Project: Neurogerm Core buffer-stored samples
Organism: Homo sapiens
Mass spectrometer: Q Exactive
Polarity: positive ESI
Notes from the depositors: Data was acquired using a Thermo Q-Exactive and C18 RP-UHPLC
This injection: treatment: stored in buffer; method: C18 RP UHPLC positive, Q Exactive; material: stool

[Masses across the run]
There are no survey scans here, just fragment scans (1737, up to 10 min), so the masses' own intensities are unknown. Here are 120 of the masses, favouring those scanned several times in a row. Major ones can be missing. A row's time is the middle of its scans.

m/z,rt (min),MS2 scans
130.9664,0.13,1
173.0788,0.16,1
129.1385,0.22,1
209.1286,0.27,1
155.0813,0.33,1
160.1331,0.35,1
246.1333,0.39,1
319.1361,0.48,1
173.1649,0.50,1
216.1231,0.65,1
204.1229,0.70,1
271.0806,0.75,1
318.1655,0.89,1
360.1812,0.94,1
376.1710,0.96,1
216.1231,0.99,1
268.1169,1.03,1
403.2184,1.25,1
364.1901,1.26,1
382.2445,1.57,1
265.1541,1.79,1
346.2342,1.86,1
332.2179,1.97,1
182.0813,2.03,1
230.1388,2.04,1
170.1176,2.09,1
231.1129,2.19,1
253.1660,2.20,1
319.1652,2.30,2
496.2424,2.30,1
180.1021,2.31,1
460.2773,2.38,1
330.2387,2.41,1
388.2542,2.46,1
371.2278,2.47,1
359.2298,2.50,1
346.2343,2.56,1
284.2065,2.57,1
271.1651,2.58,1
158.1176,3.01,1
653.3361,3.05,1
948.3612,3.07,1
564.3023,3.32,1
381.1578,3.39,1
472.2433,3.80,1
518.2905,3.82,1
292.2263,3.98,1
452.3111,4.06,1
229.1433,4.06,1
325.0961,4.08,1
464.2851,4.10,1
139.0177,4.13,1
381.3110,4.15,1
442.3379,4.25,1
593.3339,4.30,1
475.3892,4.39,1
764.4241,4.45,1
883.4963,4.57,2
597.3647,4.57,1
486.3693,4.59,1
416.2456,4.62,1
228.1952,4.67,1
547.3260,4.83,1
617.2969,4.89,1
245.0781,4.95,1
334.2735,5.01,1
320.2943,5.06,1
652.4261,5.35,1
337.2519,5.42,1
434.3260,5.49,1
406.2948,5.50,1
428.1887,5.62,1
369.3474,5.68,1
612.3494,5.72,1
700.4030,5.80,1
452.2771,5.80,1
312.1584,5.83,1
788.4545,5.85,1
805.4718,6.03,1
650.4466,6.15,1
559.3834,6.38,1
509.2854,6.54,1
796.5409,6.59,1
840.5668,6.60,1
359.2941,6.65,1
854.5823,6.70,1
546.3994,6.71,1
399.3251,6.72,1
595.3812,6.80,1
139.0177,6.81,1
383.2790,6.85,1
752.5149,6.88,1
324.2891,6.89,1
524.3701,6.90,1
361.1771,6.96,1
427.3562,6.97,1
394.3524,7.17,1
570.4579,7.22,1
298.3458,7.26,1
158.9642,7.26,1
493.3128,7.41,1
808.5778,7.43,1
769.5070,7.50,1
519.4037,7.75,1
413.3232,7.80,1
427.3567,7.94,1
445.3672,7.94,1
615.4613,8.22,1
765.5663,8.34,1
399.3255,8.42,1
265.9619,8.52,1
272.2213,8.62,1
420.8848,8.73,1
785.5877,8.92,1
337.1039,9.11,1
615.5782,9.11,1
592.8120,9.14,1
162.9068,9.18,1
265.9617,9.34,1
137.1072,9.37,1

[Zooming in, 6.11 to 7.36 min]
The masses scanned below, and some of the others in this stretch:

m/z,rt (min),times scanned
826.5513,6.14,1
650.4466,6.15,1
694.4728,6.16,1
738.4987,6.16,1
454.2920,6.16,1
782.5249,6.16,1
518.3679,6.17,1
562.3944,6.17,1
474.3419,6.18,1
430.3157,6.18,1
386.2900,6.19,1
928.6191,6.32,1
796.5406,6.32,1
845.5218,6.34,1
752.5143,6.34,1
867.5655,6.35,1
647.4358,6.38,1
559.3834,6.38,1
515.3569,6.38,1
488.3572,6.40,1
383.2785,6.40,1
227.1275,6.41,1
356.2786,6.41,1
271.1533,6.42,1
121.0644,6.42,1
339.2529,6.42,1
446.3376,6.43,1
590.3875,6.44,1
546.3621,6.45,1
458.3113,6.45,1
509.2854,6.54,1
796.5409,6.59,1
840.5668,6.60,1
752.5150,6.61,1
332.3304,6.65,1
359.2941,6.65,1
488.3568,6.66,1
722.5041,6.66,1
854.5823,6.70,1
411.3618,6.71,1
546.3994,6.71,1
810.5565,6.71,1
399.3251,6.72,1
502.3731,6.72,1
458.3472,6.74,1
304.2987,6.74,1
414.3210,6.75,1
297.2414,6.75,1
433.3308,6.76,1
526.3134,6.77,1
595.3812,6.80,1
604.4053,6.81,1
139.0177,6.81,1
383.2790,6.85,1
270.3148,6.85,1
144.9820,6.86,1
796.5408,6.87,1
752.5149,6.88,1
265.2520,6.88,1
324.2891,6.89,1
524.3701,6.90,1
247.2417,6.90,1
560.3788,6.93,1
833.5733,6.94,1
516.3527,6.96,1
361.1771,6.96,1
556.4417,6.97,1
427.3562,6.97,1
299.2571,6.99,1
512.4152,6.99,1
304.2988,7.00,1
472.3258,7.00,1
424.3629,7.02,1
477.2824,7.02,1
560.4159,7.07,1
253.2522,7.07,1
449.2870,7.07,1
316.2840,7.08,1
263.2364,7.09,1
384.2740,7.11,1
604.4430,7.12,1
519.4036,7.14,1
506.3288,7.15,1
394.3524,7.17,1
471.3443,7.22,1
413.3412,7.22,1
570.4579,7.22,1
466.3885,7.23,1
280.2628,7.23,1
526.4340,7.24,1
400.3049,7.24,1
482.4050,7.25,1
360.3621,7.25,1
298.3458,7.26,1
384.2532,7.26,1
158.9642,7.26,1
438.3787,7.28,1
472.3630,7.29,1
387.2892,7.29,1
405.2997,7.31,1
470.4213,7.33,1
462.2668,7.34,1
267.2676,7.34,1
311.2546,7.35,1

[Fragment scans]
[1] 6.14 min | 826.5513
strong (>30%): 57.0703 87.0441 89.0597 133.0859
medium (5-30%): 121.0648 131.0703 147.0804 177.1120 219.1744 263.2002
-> Likely formula C41H76O15 ([M+NH4]+, ion C41H80NO15+). (p = 0.93).
Annotated peaks: m/z 57.0703 C4H9+; m/z 87.0441 C4H7O2+; m/z 89.0597 C4H9O2+; m/z 121.0648 C8H9O+; m/z 131.0703 C6H11O3+; m/z 133.0859 C6H13O3+; m/z 147.0804 C10H11O+; m/z 177.1120 C8H17O4+; m/z 219.1744 C15H23O+; m/z 263.2002 C17H27O2+

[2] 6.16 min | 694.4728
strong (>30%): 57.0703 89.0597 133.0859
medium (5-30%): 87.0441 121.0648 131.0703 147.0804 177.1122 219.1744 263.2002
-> Likely formula C35H64O12 ([M+NH4]+, ion C35H68NO12+). (p = 0.97).
Annotated peaks: m/z 57.0703 C4H9+; m/z 87.0441 C4H7O2+; m/z 89.0597 C4H9O2+; m/z 121.0648 C8H9O+; m/z 131.0703 C6H11O3+; m/z 133.0859 C6H13O3+; m/z 147.0804 C10H11O+; m/z 177.1122 C8H17O4+; m/z 219.1744 C15H23O+; m/z 263.2002 C17H27O2+

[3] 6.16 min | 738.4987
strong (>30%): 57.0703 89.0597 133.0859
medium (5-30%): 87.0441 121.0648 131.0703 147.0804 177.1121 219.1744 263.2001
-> Likely formula C37H68O13 ([M+NH4]+, ion C37H72NO13+). (p = 0.96).
Annotated peaks: m/z 57.0703 C4H9+; m/z 87.0441 C4H7O2+; m/z 89.0597 C4H9O2+; m/z 121.0648 C8H9O+; m/z 131.0703 C6H11O3+; m/z 133.0859 C6H13O3+; m/z 147.0804 C10H11O+; m/z 177.1121 C8H17O4+; m/z 219.1744 C15H23O+; m/z 263.2001 C17H27O2+

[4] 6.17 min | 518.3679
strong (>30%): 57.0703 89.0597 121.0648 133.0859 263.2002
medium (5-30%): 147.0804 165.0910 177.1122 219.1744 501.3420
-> Likely formula C27H48O8 ([M+NH4]+, ion C27H52NO8+). (p = 0.95). Class: Benzene and substituted derivatives.
Annotated peaks: m/z 57.0703 C4H9+; m/z 121.0648 C8H9O+; m/z 147.0804 C10H11O+; m/z 165.0910 C10H13O2+; m/z 219.1744 C15H23O+; m/z 263.2002 C17H27O2+; m/z 501.3420 C27H49O8+

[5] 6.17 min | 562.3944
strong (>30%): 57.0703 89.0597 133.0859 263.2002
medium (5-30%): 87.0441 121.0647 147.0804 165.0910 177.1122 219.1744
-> Likely formula C29H52O9 ([M+NH4]+, ion C29H56NO9+). (p = 0.95). Class: Benzene and substituted derivatives.
Annotated peaks: m/z 57.0703 C4H9+; m/z 87.0441 C4H7O2+; m/z 89.0597 C4H9O2+; m/z 121.0647 C8H9O+; m/z 133.0859 C6H13O3+; m/z 147.0804 C10H11O+; m/z 165.0910 C10H13O2+; m/z 177.1122 C8H17O4+; m/z 219.1744 C15H23O+; m/z 263.2002 C17H27O2+

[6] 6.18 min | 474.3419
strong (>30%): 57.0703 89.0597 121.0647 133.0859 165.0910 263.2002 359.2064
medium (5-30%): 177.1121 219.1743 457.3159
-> Likely formula C25H44O7 ([M+NH4]+, ion C25H48NO7+). (p = 0.98). Class: Benzene and substituted derivatives.
Annotated peaks: m/z 57.0703 C4H9+; m/z 121.0647 C8H9O+; m/z 165.0910 C10H13O2+; m/z 219.1743 C15H23O+; m/z 359.2064 C18H31O7+; m/z 457.3159 C25H45O7+

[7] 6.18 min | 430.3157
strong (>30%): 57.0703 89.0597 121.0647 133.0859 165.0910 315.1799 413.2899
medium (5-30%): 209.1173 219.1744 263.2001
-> Likely formula C23H40O6 ([M+NH4]+, ion C23H44NO6+). (p = 0.98).
Annotated peaks: m/z 57.0703 C4H9+; m/z 121.0647 C8H9O+; m/z 165.0910 C10H13O2+; m/z 209.1173 C12H17O3+; m/z 219.1744 C15H23O+; m/z 315.1799 C16H27O6+; m/z 413.2899 C23H41O6+

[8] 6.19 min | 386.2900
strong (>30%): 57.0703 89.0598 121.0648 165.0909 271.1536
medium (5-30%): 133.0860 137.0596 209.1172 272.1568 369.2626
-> Composition C21H40NO5+; not identified further. (p = 1.00).
Annotated peaks: m/z 57.0703 C4H9+; m/z 121.0648 C8H9O+; m/z 137.0596 C8H9O2+; m/z 165.0909 C10H13O2+; m/z 209.1172 C12H17O3+; m/z 271.1536 C14H23O5+; m/z 369.2626 C21H37O5+

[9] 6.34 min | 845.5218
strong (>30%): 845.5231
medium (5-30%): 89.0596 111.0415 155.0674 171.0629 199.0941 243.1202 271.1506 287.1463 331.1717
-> Likely formula C42H78O15 ([M+Na]+, ion C42H78NaO15+). (p = 0.95).
Chance of each structure for C42H78O15 [M+Na]+: 0.41 Triton X-100.14, CC(C)(C)CC(C)(C)c1ccc(OCCOCCOCCOCCOCCOCCOCCOCCOCCOCCOCCOCCOCCOCCO)cc1; 0.16 CCCCCCCCc1ccc(OCCOCCOCCOCCOCCOCCOCCOCCOCCOCCOCCOCCOCCOCCO)cc1; 0.43 something else
Annotated peaks: m/z 89.0596 C4H9O2+; m/z 111.0415 C4H8NaO2+; m/z 155.0674 C6H12NaO3+; m/z 171.0629 C6H12NaO4+; m/z 199.0941 C8H16NaO4+; m/z 243.1202 C10H20NaO5+; m/z 271.1506 C12H24NaO5+; m/z 287.1463 C12H24NaO6+; m/z 331.1717 C14H28NaO7+; m/z 845.5231 C42H78NaO15+ (precursor)

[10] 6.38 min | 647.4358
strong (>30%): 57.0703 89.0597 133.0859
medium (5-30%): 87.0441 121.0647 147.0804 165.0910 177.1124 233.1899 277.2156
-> Composition C34H63O11+; not identified further. (p = 0.93). Class: Benzene and substituted derivatives.
Annotated peaks: m/z 57.0703 C4H9+; m/z 87.0441 C4H7O2+; m/z 89.0597 C4H9O2+; m/z 121.0647 C8H9O+; m/z 133.0859 C6H13O3+; m/z 147.0804 C10H11O+; m/z 165.0910 C10H13O2+; m/z 177.1124 C8H17O4+; m/z 233.1899 C16H25O+; m/z 277.2156 C18H29O2+

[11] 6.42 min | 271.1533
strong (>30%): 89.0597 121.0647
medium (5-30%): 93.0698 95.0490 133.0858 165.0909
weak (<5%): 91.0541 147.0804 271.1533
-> Composition C14H23O5+; not identified further. (p = 1.00). Class: Phenol ethers. Possibly formed in the source.
Annotated peaks: m/z 89.0597 C4H9O2+; m/z 91.0541 C7H7+; m/z 93.0698 C7H9+; m/z 95.0490 C6H7O+; m/z 121.0647 C8H9O+; m/z 133.0858 C6H13O3+; m/z 147.0804 C10H11O+; m/z 165.0909 C10H13O2+; m/z 271.1533 C14H23O5+ (precursor)

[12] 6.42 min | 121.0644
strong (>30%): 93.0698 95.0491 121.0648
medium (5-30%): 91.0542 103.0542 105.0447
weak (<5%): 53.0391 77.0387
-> Composition C8H9O+; not identified further. (p = 1.00). Class: Benzene and substituted derivatives. Possibly formed in the source.
Annotated peaks: m/z 53.0391 C4H5+; m/z 77.0387 C6H5+; m/z 91.0542 C7H7+; m/z 93.0698 C7H9+; m/z 95.0491 C6H7O+; m/z 103.0542 C8H7+; m/z 121.0648 C8H9O+ (precursor)

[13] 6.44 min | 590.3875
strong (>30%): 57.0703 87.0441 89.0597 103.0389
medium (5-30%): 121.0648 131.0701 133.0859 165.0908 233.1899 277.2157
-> Likely formula C30H52O10 ([M+NH4]+, ion C30H56NO10+). (p = 0.98). Class: Benzene and substituted derivatives.
Chance of each structure for C30H52O10 [M+NH4]+: 0.18 CC(C)(C)CC(C)(C)c1ccc(OCCOCCOCCOCCOCCOCCOCCOCC(=O)O)cc1 (in silico); 0.07 CCCCCCCCc1ccc(OCCOCCOCCOCCOCCOCCOCCOCC(=O)O)cc1; 0.75 something else
Annotated peaks: m/z 57.0703 C4H9+; m/z 87.0441 C4H7O2+; m/z 89.0597 C4H9O2+; m/z 103.0389 C4H7O3+; m/z 121.0648 C8H9O+; m/z 131.0701 C6H11O3+; m/z 133.0859 C6H13O3+; m/z 165.0908 C10H13O2+; m/z 233.1899 C16H25O+; m/z 277.2157 C18H29O2+

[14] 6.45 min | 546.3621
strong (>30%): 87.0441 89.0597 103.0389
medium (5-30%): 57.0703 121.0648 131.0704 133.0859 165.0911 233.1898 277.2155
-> Likely formula C28H48O9 ([M+NH4]+, ion C28H52NO9+). (p = 0.97).
Chance of each structure for C28H48O9 [M+NH4]+: 0.22 CC(C)(C)CC(C)(C)c1ccc(OCCOCCOCCOCCOCCOCCOCC(=O)O)cc1 (in silico); 0.06 CCCCCCCCc1ccc(OCCOCCOCCOCCOCCOCCOCC(=O)O)cc1; 0.72 something else
Annotated peaks: m/z 57.0703 C4H9+; m/z 87.0441 C4H7O2+; m/z 89.0597 C4H9O2+; m/z 103.0389 C4H7O3+; m/z 121.0648 C8H9O+; m/z 131.0704 C6H11O3+; m/z 133.0859 C6H13O3+; m/z 165.0911 C10H13O2+; m/z 233.1898 C16H25O+; m/z 277.2155 C18H29O2+

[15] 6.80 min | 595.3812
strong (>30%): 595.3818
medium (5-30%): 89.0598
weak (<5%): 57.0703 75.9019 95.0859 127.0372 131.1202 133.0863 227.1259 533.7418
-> Likely formula C31H56O9 ([M+Na]+, ion C31H56NaO9+). Another ion of the same compound would help confirm this. (p = 0.81).
Annotated peaks: m/z 57.0703 C4H9+; m/z 95.0859 C7H11+; m/z 127.0372 C4H8NaO3+; m/z 227.1259 C10H20NaO4+; m/z 595.3818 C31H56NaO9+ (precursor)

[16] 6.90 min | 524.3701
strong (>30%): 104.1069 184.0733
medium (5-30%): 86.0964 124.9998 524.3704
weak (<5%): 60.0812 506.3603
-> LPC 18:0, C26H54NO7P, [M+H]+; lysophosphatidylcholine by its class-specific fragments.
Annotated peaks: m/z 60.0812 C3H10N+; m/z 86.0964 C5H12N+; m/z 104.1069 C5H14NO+; m/z 124.9998 C2H6O4P+; m/z 184.0733 C5H15NO4P+; m/z 506.3603 C26H53NO6P+; m/z 524.3704 C26H55NO7P+ (precursor)

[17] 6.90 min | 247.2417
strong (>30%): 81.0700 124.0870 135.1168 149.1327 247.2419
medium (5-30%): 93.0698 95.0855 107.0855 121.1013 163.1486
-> Composition C18H31+; not identified further. (p = 1.00).
Chance of each structure: 0.16 octadeca-7,9,12-trien-6-ol, CCCCCC=CCC=CC=CC(O)CCCCC as [M+H-H2O]+; 0.08 octadeca-9,12,15-trien-8-ol, CCC=CCC=CCC=CC(O)CCCCCCC as [M+H-H2O]+; 0.06 octadeca-3,6,9,12-tetraene, CCC=CCC=CCC=CCC=CCCCCC as [M+H]+; 0.70 something else
Annotated peaks: m/z 81.0700 C6H9+; m/z 93.0698 C7H9+; m/z 95.0855 C7H11+; m/z 107.0855 C8H11+; m/z 121.1013 C9H13+; m/z 135.1168 C10H15+; m/z 149.1327 C11H17+; m/z 163.1486 C12H19+; m/z 247.2419 C18H31+ (precursor)

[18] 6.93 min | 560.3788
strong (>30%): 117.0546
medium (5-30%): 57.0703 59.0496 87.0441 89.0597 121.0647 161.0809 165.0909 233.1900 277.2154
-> Likely formula C29H50O9 ([M+NH4]+, ion C29H54NO9+). (p = 0.98). Class: Benzene and substituted derivatives.
Chance of each structure for C29H50O9 [M+NH4]+: 0.22 COC(=O)COCCOCCOCCOCCOCCOCCOc1ccc(C(C)(C)CC(C)(C)C)cc1 (in silico); 0.05 CCCCCCCCc1ccc(OCCOCCOCCOCCOCCOCCOCC(=O)OC)cc1; 0.73 something else
Annotated peaks: m/z 57.0703 C4H9+; m/z 59.0496 C3H7O+; m/z 87.0441 C4H7O2+; m/z 89.0597 C4H9O2+; m/z 117.0546 C5H9O3+; m/z 121.0647 C8H9O+; m/z 161.0809 C7H13O4+; m/z 165.0909 C10H13O2+; m/z 233.1900 C16H25O+; m/z 277.2154 C18H29O2+

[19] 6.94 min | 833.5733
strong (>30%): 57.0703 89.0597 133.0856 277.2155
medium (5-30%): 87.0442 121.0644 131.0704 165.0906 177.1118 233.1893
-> By mass alone: 131.0704 C6H11O3+, 89.0597 C4H9O2+, 87.0442 C4H7O2+, 57.0703 C4H9+. Often a marker: 89.0597 (polyethylene glycol unit); isomers are possible. No formula scored well. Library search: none.

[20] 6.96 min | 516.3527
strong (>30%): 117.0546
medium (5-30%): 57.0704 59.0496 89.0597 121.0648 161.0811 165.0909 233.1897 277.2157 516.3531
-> Likely formula C27H46O8 ([M+NH4]+, ion C27H50NO8+). (p = 0.97). Class: Benzene and substituted derivatives.
Chance of each structure for C27H46O8 [M+NH4]+: 0.23 COC(=O)COCCOCCOCCOCCOCCOc1ccc(C(C)(C)CC(C)(C)C)cc1 (in silico); 0.77 something else
Annotated peaks: m/z 57.0704 C4H9+; m/z 59.0496 C3H7O+; m/z 117.0546 C5H9O3+; m/z 121.0648 C8H9O+; m/z 161.0811 C7H13O4+; m/z 165.0909 C10H13O2+; m/z 233.1897 C16H25O+; m/z 277.2157 C18H29O2+; m/z 516.3531 C27H50NO8+ (precursor)

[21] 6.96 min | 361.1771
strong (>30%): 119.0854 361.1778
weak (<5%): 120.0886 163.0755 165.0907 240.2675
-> Tentative composition C19H30KO4+. Another ion of the same compound would help confirm this. (p = 0.58).
Annotated peaks: m/z 119.0854 C9H11+; m/z 163.0755 C10H11O2+; m/z 165.0907 C10H13O2+; m/z 361.1778 C19H30KO4+ (precursor)

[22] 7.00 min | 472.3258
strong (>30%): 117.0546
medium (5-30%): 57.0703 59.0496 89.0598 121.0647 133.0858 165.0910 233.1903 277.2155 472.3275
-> Likely formula C25H42O7 ([M+NH4]+, ion C25H46NO7+). (p = 0.95). Class: Benzene and substituted derivatives.
Chance of each structure for C25H42O7 [M+NH4]+: 0.21 COC(=O)COCCOCCOCCOCCOc1ccc(C(C)(C)CC(C)(C)C)cc1 (in silico); 0.04 CCCCCCCCc1ccc(OCCOCCOCCOCCOCC(=O)OC)cc1; 0.75 something else
Annotated peaks: m/z 57.0703 C4H9+; m/z 59.0496 C3H7O+; m/z 117.0546 C5H9O3+; m/z 121.0647 C8H9O+; m/z 165.0910 C10H13O2+; m/z 233.1903 C16H25O+; m/z 277.2155 C18H29O2+; m/z 472.3275 C25H46NO7+ (precursor)

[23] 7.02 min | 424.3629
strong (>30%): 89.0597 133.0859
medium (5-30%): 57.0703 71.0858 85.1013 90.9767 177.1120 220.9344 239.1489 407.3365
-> Laureth-5, CCCCCCCCCCCCOCCOCCOCCOCCOCCO or a close isomer (C22H46O6, [M+NH4]+). (p = 0.94). Class: Organooxygen compounds.
Chance of each structure for C22H46O6 [M+NH4]+: 0.34 Laureth-5, CCCCCCCCCCCCOCCOCCOCCOCCOCCO; 0.07 CCCCCC(C)CCCCCOCCOCCOCCOCCOCCO; 0.06 CCCCCCCCC(C)CCOCCOCCOCCOCCOCCO; 0.03 CCCCCCC(C)CCCCOCCOCCOCCOCCOCCO; 0.50 something else
Annotated peaks: m/z 57.0703 C4H9+; m/z 71.0858 C5H11+; m/z 85.1013 C6H13+; m/z 239.1489 C10H23O6+; m/z 407.3365 C22H47O6+

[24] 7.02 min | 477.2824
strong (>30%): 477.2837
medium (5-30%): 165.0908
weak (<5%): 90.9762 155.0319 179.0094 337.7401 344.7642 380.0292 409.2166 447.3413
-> Appears at about the same time as scan 22, and together they fit one molecule, C25H42O7, as [M+NH4]+ there and [M+Na]+ here. That would make the ion C25H42NaO7+.

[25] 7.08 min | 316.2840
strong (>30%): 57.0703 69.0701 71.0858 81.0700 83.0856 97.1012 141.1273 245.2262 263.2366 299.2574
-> Level 3: related to the [M+NH4]+ ion of Neodihydroprotolichesterinic acid, CC1C(=O)OC(CCCCCCCCCC(C)(C)C)C1C(=O)O, with -CO (-27.9949 Da). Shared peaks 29, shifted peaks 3. Ion C18H38NO3+, neutral C18H34O3. Treat the relationship as a lead only.
Annotated peaks: m/z 57.0703 C4H9+; m/z 69.0701 C5H9+; m/z 71.0858 C5H11+; m/z 81.0700 C6H9+; m/z 83.0856 C6H11+; m/z 97.1012 C7H13+; m/z 245.2262 C18H29+; m/z 263.2366 C18H31O+; m/z 299.2574 C18H35O3+

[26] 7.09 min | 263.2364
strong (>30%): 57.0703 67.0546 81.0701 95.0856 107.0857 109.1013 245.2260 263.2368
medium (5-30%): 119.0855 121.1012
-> Appears at about the same time as scan 25, and the two masses fit one molecule, C18H34O3, as [M+NH4]+ there and [M+H-2H2O]+ here. So this ion is probably C18H31O+.
Annotated peaks: m/z 57.0703 C4H9+; m/z 67.0546 C5H7+; m/z 81.0701 C6H9+; m/z 95.0856 C7H11+; m/z 107.0857 C8H11+; m/z 109.1013 C8H13+; m/z 119.0855 C9H11+; m/z 121.1012 C9H13+; m/z 245.2260 C18H29+; m/z 263.2368 C18H31O+ (precursor)

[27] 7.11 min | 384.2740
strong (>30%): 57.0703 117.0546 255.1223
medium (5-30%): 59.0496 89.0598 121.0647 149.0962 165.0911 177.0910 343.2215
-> Likely formula C21H34O5 ([M+NH4]+, ion C21H38NO5+). (p = 0.95). Class: Benzene and substituted derivatives.
Chance of each structure for C21H34O5 [M+NH4]+: 0.17 COC(=O)COCCOCCOc1ccc(C(C)(C)CC(C)(C)C)cc1 (in silico); 0.83 something else
Annotated peaks: m/z 57.0703 C4H9+; m/z 59.0496 C3H7O+; m/z 117.0546 C5H9O3+; m/z 121.0647 C8H9O+; m/z 149.0962 C10H13O+; m/z 165.0911 C10H13O2+; m/z 177.0910 C11H13O2+; m/z 255.1223 C13H19O5+

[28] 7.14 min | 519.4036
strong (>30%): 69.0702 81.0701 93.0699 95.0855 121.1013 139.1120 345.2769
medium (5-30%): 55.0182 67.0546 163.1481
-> Tentative composition C32H55O5+. (p = 0.74).
Annotated peaks: m/z 55.0182 C3H3O+; m/z 67.0546 C5H7+; m/z 69.0702 C5H9+; m/z 81.0701 C6H9+; m/z 93.0699 C7H9+; m/z 95.0855 C7H11+; m/z 121.1013 C9H13+; m/z 139.1120 C9H15O+; m/z 163.1481 C12H19+

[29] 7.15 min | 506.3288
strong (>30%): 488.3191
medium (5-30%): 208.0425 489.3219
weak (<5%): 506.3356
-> Losses from the precursor: H2O to 488.3191. Formula candidates: C23H49NNaO9+, score 0.50; C29H48NO4S+, score 0.49. If right, neutral C23H49NO9, [M+Na]+. Assuming C23H49NNaO9+: assigned ions: 488.3191 C23H47NNaO8+, 208.0425 C4H11NNaO7+. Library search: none.

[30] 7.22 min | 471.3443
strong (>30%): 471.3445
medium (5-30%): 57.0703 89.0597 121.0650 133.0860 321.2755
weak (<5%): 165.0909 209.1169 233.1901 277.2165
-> Likely formula C28H48O4 ([M+Na]+, ion C28H48NaO4+). (p = 0.92). Class: Prenol lipids. Another ion of the same compound would help confirm this.
Annotated peaks: m/z 57.0703 C4H9+; m/z 121.0650 C8H9O+; m/z 165.0909 C10H13O2+; m/z 209.1169 C12H17O3+; m/z 233.1901 C16H25O+; m/z 277.2165 C18H29O2+; m/z 321.2755 C19H38NaO2+; m/z 471.3445 C28H48NaO4+ (precursor)

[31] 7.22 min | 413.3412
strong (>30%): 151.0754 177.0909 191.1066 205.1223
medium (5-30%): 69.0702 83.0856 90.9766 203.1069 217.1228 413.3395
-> Tentatively CC(C)=CCCC(C)CCCC(C)=CCCC1(C)CCc2cc(O)c(C)c(C)c2O1 or a related isomer (C28H44O2, [M+H]+). (p = 0.52). Class: Prenol lipids.
Chance of each structure for C28H44O2 [M+H]+: 0.37 CC(C)=CCCC(C)CCCC(C)=CCCC1(C)CCc2cc(O)c(C)c(C)c2O1; 0.20 CC(=CCCC1(C)CCc2c(C)c(O)cc(C)c2O1)CCC=C(C)CCCC(C)C; 0.03 C=CC(C(C)CCC=C(C)CCCC(C)C)C1(C)CCc2c(C)c(O)cc(C)c2O1; 0.40 something else
Annotated peaks: m/z 69.0702 C5H9+; m/z 83.0856 C6H11+; m/z 151.0754 C9H11O2+; m/z 177.0909 C11H13O2+; m/z 191.1066 C12H15O2+; m/z 203.1069 C13H15O2+; m/z 205.1223 C13H17O2+; m/z 217.1228 C14H17O2+; m/z 413.3395 C28H45O2+ (precursor)

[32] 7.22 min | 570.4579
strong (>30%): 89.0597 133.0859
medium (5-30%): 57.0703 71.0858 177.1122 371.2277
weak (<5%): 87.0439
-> Likely formula C29H60O9 ([M+NH4]+, ion C29H64NO9+). (p = 0.96). Class: Organooxygen compounds.
Chance of each structure for C29H60O9 [M+NH4]+: 0.26 CCCCCCCCCCCC(C)OCCOCCOCCOCCOCCOCCOCCOCCO; 0.14 CCCCCCCCCCCCCOCCOCCOCCOCCOCCOCCOCCOCCO; 0.04 CCCCCCCCCCC(CC)OCCOCCOCCOCCOCCOCCOCCOCCO (in silico); 0.03 CCCCCCC(CCCCCC)OCCOCCOCCOCCOCCOCCOCCOCCO (in silico); 0.53 something else
Annotated peaks: m/z 57.0703 C4H9+; m/z 71.0858 C5H11+; m/z 87.0439 C4H7O2+; m/z 89.0597 C4H9O2+; m/z 133.0859 C6H13O3+; m/z 177.1122 C8H17O4+; m/z 371.2277 C16H35O9+

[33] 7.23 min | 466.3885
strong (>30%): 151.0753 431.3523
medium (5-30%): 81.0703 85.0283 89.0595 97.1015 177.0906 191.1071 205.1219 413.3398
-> Appears at about the same time as scan 30, and the two masses fit one molecule, C28H48O4, as [M+Na]+ there and [M+NH4]+ here. The ion is then C28H52NO4+.
Annotated peaks: m/z 81.0703 C6H9+; m/z 85.0283 C4H5O2+; m/z 97.1015 C7H13+; m/z 151.0753 C9H11O2+; m/z 177.0906 C11H13O2+; m/z 191.1071 C12H15O2+; m/z 205.1219 C13H17O2+; m/z 413.3398 C28H45O2+; m/z 431.3523 C28H47O3+

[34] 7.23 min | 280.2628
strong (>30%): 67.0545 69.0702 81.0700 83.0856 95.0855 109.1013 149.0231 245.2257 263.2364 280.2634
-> Composition C18H34NO+; not identified further. (p = 1.00). Class: Fatty Acyls.
Annotated peaks: m/z 67.0545 C5H7+; m/z 69.0702 C5H9+; m/z 81.0700 C6H9+; m/z 83.0856 C6H11+; m/z 95.0855 C7H11+; m/z 109.1013 C8H13+; m/z 245.2257 C18H29+; m/z 263.2364 C18H31O+; m/z 280.2634 C18H34NO+ (precursor)

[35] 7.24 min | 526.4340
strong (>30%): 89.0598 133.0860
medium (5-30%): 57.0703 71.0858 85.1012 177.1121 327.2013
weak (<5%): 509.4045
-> Likely formula C27H56O8 ([M+NH4]+, ion C27H60NO8+). (p = 0.98). Class: Organooxygen compounds.
Chance of each structure for C27H56O8 [M+NH4]+: 0.19 CCCCCCCCCCCCCOCCOCCOCCOCCOCCOCCOCCO; 0.10 CCCCCCCCCCCC(C)OCCOCCOCCOCCOCCOCCOCCO (in silico); 0.71 something else
Annotated peaks: m/z 57.0703 C4H9+; m/z 71.0858 C5H11+; m/z 85.1012 C6H13+; m/z 327.2013 C14H31O8+; m/z 509.4045 C27H57O8+

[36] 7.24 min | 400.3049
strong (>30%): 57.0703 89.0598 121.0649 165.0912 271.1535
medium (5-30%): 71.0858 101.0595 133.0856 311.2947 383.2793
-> Likely formula C22H38O5 ([M+NH4]+, ion C22H42NO5+). (p = 0.97). Class: Benzene and substituted derivatives.
Chance of each structure for C22H38O5 [M+NH4]+: 0.32 Triton X-45(n=4), CC(C)(C)CC(C)(C)c1ccc(OCCOCCOCCOCCO)cc1; 0.68 something else
Annotated peaks: m/z 57.0703 C4H9+; m/z 71.0858 C5H11+; m/z 101.0595 C5H9O2+; m/z 121.0649 C8H9O+; m/z 165.0912 C10H13O2+; m/z 271.1535 C14H23O5+; m/z 311.2947 C20H39O2+; m/z 383.2793 C22H39O5+

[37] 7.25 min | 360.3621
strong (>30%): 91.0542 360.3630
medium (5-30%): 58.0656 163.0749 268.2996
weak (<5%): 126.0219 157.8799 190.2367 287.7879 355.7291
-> Cetalkonium, CCCCCCCCCCCCCCCC[N+](C)(C)Cc1ccccc1 or a close isomer (C25H46N, [M]+). (p = 0.96). Class: Benzene and substituted derivatives.
Annotated peaks: m/z 58.0656 C3H8N+; m/z 91.0542 C7H7+; m/z 268.2996 C18H38N+; m/z 360.3630 C25H46N+ (precursor)

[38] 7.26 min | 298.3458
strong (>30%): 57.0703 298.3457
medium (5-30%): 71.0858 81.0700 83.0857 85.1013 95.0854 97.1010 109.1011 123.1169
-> Composition C20H44N+; not identified further.

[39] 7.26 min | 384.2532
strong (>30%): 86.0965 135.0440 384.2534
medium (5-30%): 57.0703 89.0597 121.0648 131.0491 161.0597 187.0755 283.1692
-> Level 2: guineensine | C24H33NO3 | [M+H]+ | CC(C)CNC(=O)C=CC=CCCCCCCC=Cc1ccc2c(c1)OCO2 Branching and double-bond position are not determined by this spectrum. Belongs to Benzodioxoles.
Annotated peaks: m/z 57.0703 C4H9+; m/z 86.0965 C5H12N+; m/z 131.0491 C9H7O+; m/z 135.0440 C8H7O2+; m/z 161.0597 C10H9O2+; m/z 187.0755 C12H11O2+; m/z 283.1692 C19H23O2+; m/z 384.2534 C24H34NO3+ (precursor)

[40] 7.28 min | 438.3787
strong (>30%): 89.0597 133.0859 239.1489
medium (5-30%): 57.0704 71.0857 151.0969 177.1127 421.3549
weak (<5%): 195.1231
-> Likely formula C23H48O6 ([M+NH4]+, ion C23H52NO6+). (p = 0.96). Class: Organooxygen compounds.
Chance of each structure for C23H48O6 [M+NH4]+: 0.14 2-[2-[2-[2-(2-tridecoxyethoxy)ethoxy]ethoxy]ethoxy]ethanol, CCCCCCCCCCCCCOCCOCCOCCOCCOCCO; 0.09 CCCCCCCCCCCC(C)OCCOCCOCCOCCOCCO (in silico); 0.03 CCCCCCCC(CCCCC)OCCOCCOCCOCCOCCO; 0.74 something else
Annotated peaks: m/z 57.0704 C4H9+; m/z 71.0857 C5H11+; m/z 151.0969 C6H15O4+; m/z 195.1231 C8H19O5+; m/z 239.1489 C10H23O6+

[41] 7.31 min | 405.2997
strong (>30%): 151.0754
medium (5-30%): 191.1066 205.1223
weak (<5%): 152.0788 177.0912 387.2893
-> Composition C25H41O4+; not identified further. (p = 1.00). Class: Prenol lipids.
Annotated peaks: m/z 151.0754 C9H11O2+; m/z 177.0912 C11H13O2+; m/z 191.1066 C12H15O2+; m/z 205.1223 C13H17O2+; m/z 387.2893 C25H39O3+

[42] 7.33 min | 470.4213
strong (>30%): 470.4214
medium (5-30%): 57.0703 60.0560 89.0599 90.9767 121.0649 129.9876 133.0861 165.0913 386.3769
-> By mass alone: 133.0861 C6H13O3+, 121.0649 C8H9O+, 89.0599 C4H9O2+, 57.0703 C4H9+. Often a marker: 133.0861 (polyethylene glycol unit), 89.0599 (polyethylene glycol unit); isomers are possible. No formula scored well. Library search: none.

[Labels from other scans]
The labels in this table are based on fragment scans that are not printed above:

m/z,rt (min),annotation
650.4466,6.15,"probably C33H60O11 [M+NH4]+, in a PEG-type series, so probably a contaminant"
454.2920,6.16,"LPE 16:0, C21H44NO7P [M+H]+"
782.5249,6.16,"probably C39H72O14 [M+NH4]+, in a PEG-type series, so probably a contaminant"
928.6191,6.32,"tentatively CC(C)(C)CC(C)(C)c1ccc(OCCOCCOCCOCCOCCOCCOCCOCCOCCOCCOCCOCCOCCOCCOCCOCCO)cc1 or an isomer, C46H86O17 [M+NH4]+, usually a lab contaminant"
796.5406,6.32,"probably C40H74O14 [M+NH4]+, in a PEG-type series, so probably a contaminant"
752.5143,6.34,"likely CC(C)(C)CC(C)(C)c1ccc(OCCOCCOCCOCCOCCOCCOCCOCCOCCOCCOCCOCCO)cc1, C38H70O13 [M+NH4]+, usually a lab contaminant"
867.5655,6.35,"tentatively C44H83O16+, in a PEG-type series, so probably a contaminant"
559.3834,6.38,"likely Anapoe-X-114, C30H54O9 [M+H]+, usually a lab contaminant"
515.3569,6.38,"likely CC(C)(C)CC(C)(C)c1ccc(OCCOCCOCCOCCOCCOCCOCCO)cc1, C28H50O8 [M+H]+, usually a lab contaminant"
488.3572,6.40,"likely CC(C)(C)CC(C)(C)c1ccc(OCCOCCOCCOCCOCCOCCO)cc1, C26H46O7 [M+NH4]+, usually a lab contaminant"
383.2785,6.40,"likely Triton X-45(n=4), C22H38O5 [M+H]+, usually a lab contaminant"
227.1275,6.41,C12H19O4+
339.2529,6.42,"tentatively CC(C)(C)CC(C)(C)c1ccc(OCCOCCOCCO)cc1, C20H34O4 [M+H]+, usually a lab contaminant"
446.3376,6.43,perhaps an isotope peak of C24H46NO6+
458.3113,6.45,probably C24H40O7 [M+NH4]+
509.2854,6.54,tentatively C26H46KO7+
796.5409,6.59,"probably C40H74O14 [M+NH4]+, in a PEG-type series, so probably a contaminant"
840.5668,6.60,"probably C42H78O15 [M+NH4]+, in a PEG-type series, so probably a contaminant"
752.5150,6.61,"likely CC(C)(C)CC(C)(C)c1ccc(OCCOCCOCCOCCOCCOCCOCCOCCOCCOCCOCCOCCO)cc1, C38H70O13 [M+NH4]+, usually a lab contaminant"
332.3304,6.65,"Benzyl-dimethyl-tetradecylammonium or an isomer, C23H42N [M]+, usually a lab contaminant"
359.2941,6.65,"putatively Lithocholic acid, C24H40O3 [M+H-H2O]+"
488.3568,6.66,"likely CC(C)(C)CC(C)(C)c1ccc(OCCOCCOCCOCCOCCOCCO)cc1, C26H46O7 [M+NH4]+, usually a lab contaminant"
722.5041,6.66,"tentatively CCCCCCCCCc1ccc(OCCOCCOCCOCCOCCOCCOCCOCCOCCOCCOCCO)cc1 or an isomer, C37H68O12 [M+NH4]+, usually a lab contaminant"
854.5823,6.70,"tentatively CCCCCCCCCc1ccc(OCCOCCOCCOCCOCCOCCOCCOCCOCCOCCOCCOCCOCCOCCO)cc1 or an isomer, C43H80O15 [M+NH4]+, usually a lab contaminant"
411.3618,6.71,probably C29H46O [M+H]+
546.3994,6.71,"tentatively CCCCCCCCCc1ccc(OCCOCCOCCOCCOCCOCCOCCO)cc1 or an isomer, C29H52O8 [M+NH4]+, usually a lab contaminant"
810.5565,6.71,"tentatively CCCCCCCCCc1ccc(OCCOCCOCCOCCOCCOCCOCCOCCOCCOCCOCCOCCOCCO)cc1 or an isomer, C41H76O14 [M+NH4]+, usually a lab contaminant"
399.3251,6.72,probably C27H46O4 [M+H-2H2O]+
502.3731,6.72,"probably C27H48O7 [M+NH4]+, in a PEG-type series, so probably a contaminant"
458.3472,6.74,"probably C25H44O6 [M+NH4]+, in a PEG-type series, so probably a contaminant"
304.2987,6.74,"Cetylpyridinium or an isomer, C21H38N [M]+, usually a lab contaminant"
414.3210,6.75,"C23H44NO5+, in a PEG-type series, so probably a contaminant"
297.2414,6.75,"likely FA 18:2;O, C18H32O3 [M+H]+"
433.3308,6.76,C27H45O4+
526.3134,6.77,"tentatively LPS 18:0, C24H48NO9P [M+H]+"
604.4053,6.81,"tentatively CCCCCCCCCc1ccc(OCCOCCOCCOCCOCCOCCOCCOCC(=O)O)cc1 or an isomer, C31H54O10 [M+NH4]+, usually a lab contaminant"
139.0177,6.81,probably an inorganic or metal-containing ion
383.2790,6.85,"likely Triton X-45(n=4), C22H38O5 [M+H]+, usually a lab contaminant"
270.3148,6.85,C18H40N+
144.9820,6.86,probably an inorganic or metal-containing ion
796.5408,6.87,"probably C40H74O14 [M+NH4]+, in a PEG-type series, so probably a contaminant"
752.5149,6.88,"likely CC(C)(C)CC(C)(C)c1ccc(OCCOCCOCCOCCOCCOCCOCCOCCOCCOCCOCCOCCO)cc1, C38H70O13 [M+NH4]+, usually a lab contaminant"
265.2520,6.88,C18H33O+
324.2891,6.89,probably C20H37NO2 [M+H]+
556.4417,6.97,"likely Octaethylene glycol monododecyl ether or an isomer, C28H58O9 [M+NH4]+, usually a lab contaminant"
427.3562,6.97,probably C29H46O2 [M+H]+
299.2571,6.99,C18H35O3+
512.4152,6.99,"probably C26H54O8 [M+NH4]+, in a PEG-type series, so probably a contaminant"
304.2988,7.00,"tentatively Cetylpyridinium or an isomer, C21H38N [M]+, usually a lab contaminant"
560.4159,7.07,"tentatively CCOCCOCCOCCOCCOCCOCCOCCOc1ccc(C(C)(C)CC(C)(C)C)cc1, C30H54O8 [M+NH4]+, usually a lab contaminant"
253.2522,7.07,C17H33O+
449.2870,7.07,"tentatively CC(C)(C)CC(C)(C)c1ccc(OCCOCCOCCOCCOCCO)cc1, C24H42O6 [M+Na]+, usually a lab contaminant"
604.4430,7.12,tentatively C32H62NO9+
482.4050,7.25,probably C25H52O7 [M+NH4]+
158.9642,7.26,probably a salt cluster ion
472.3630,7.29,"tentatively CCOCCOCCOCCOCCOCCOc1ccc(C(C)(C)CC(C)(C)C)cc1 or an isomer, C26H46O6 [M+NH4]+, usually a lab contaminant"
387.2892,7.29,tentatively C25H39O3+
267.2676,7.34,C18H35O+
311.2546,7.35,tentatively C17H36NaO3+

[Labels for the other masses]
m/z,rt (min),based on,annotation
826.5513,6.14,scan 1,"probably C41H76O15 [M+NH4]+, in a PEG-type series, so probably a contaminant"
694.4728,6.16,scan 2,"probably C35H64O12 [M+NH4]+, in a PEG-type series, so probably a contaminant"
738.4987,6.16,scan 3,"probably C37H68O13 [M+NH4]+, in a PEG-type series, so probably a contaminant"
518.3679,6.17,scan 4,"probably C27H48O8 [M+NH4]+, in a PEG-type series, so probably a contaminant"
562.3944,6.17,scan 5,"probably C29H52O9 [M+NH4]+, in a PEG-type series, so probably a contaminant"
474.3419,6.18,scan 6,"probably C25H44O7 [M+NH4]+, in a PEG-type series, so probably a contaminant"
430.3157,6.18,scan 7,"probably C23H40O6 [M+NH4]+, in a PEG-type series, so probably a contaminant"
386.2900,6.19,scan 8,"C21H40NO5+, in a PEG-type series, so probably a contaminant"
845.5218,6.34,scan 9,probably C42H78O15 [M+Na]+
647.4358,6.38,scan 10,"C34H63O11+, in a PEG-type series, so probably a contaminant"
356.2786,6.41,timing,"probably [M+NH4]+ of the molecule that gives 339.2529 (tentatively CC(C)(C)CC(C)(C)c1ccc(OCCOCCOCCO)cc1), usually a lab contaminant"
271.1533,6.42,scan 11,C14H23O5+
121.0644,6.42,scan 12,C8H9O+
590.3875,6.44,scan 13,probably C30H52O10 [M+NH4]+
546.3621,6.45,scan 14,probably C28H48O9 [M+NH4]+
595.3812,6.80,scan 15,probably C31H56O9 [M+Na]+
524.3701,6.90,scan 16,"LPC 18:0, C26H54NO7P [M+H]+"
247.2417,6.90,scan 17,C18H31+
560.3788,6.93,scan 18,"probably C29H50O9 [M+NH4]+, in a PEG-type series, so probably a contaminant"
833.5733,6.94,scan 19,no label
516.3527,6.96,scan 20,"probably C27H46O8 [M+NH4]+, in a PEG-type series, so probably a contaminant"
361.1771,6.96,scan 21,tentatively C19H30KO4+
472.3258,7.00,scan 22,"probably C25H42O7 [M+NH4]+, in a PEG-type series, so probably a contaminant"
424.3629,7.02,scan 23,"Laureth-5 or an isomer, C22H46O6 [M+NH4]+, usually a lab contaminant"
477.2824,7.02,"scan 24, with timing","probably [M+Na]+ of the molecule that gives 472.3258 (C25H42O7), in a PEG-type series, so probably a contaminant"
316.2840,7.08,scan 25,probably C18H34O3 [M+NH4]+
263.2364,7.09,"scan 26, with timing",probably [M+H-2H2O]+ of the molecule that gives 316.2840 (C18H34O3)
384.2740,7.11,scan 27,probably C21H34O5 [M+NH4]+
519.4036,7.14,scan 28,tentatively C32H55O5+
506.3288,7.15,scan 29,no label
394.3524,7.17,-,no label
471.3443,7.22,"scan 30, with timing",probably [M+Na]+ of the molecule that gives 466.3885 (C28H48O4)
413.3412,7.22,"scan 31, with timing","tentatively CC(C)=CCCC(C)CCCC(C)=CCCC1(C)CCc2cc(O)c(C)c(C)c2O1 or an isomer, C28H44O2 [M+H]+, though it may just be [M+H-2H2O]+ of the molecule that gives 466.3885 (C28H48O4)"
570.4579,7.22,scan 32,probably C29H60O9 [M+NH4]+
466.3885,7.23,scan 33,probably C28H48O4 [M+NH4]+
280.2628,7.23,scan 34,C18H34NO+
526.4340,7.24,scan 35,probably C27H56O8 [M+NH4]+
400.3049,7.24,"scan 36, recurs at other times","probably C22H38O5 [M+NH4]+ (perhaps background, or a peak's tail)"
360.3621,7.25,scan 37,"Cetalkonium or an isomer, C25H46N [M]+, usually a lab contaminant"
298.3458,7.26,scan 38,probably C20H44N+
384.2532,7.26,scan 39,"putatively guineensine or an isomer, C24H33NO3 [M+H]+"
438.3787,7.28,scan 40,probably C23H48O6 [M+NH4]+
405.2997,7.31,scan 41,C25H41O4+
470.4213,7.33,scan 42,no label
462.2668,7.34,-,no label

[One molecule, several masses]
- At 6.42 min, 2 masses probably come from one molecule, tentatively CC(C)(C)CC(C)(C)c1ccc(OCCOCCOCCO)cc1 (C20H34O4), usually a lab contaminant: 339.2529 [M+H]+ and 356.2786 [M+NH4]+.
- At 7.00 min, 2 masses probably come from one molecule, C25H42O7, in a PEG-type series, so probably a contaminant: 472.3258 [M+NH4]+ and 477.2824 [M+Na]+.
- At 7.08 min, 2 masses probably come from one molecule, C18H34O3: 316.2840 [M+NH4]+ and 263.2364 [M+H-2H2O]+.
- At 7.23 min, 2 masses probably come from one molecule, C28H48O4: 466.3885 [M+NH4]+ and 471.3443 [M+Na]+.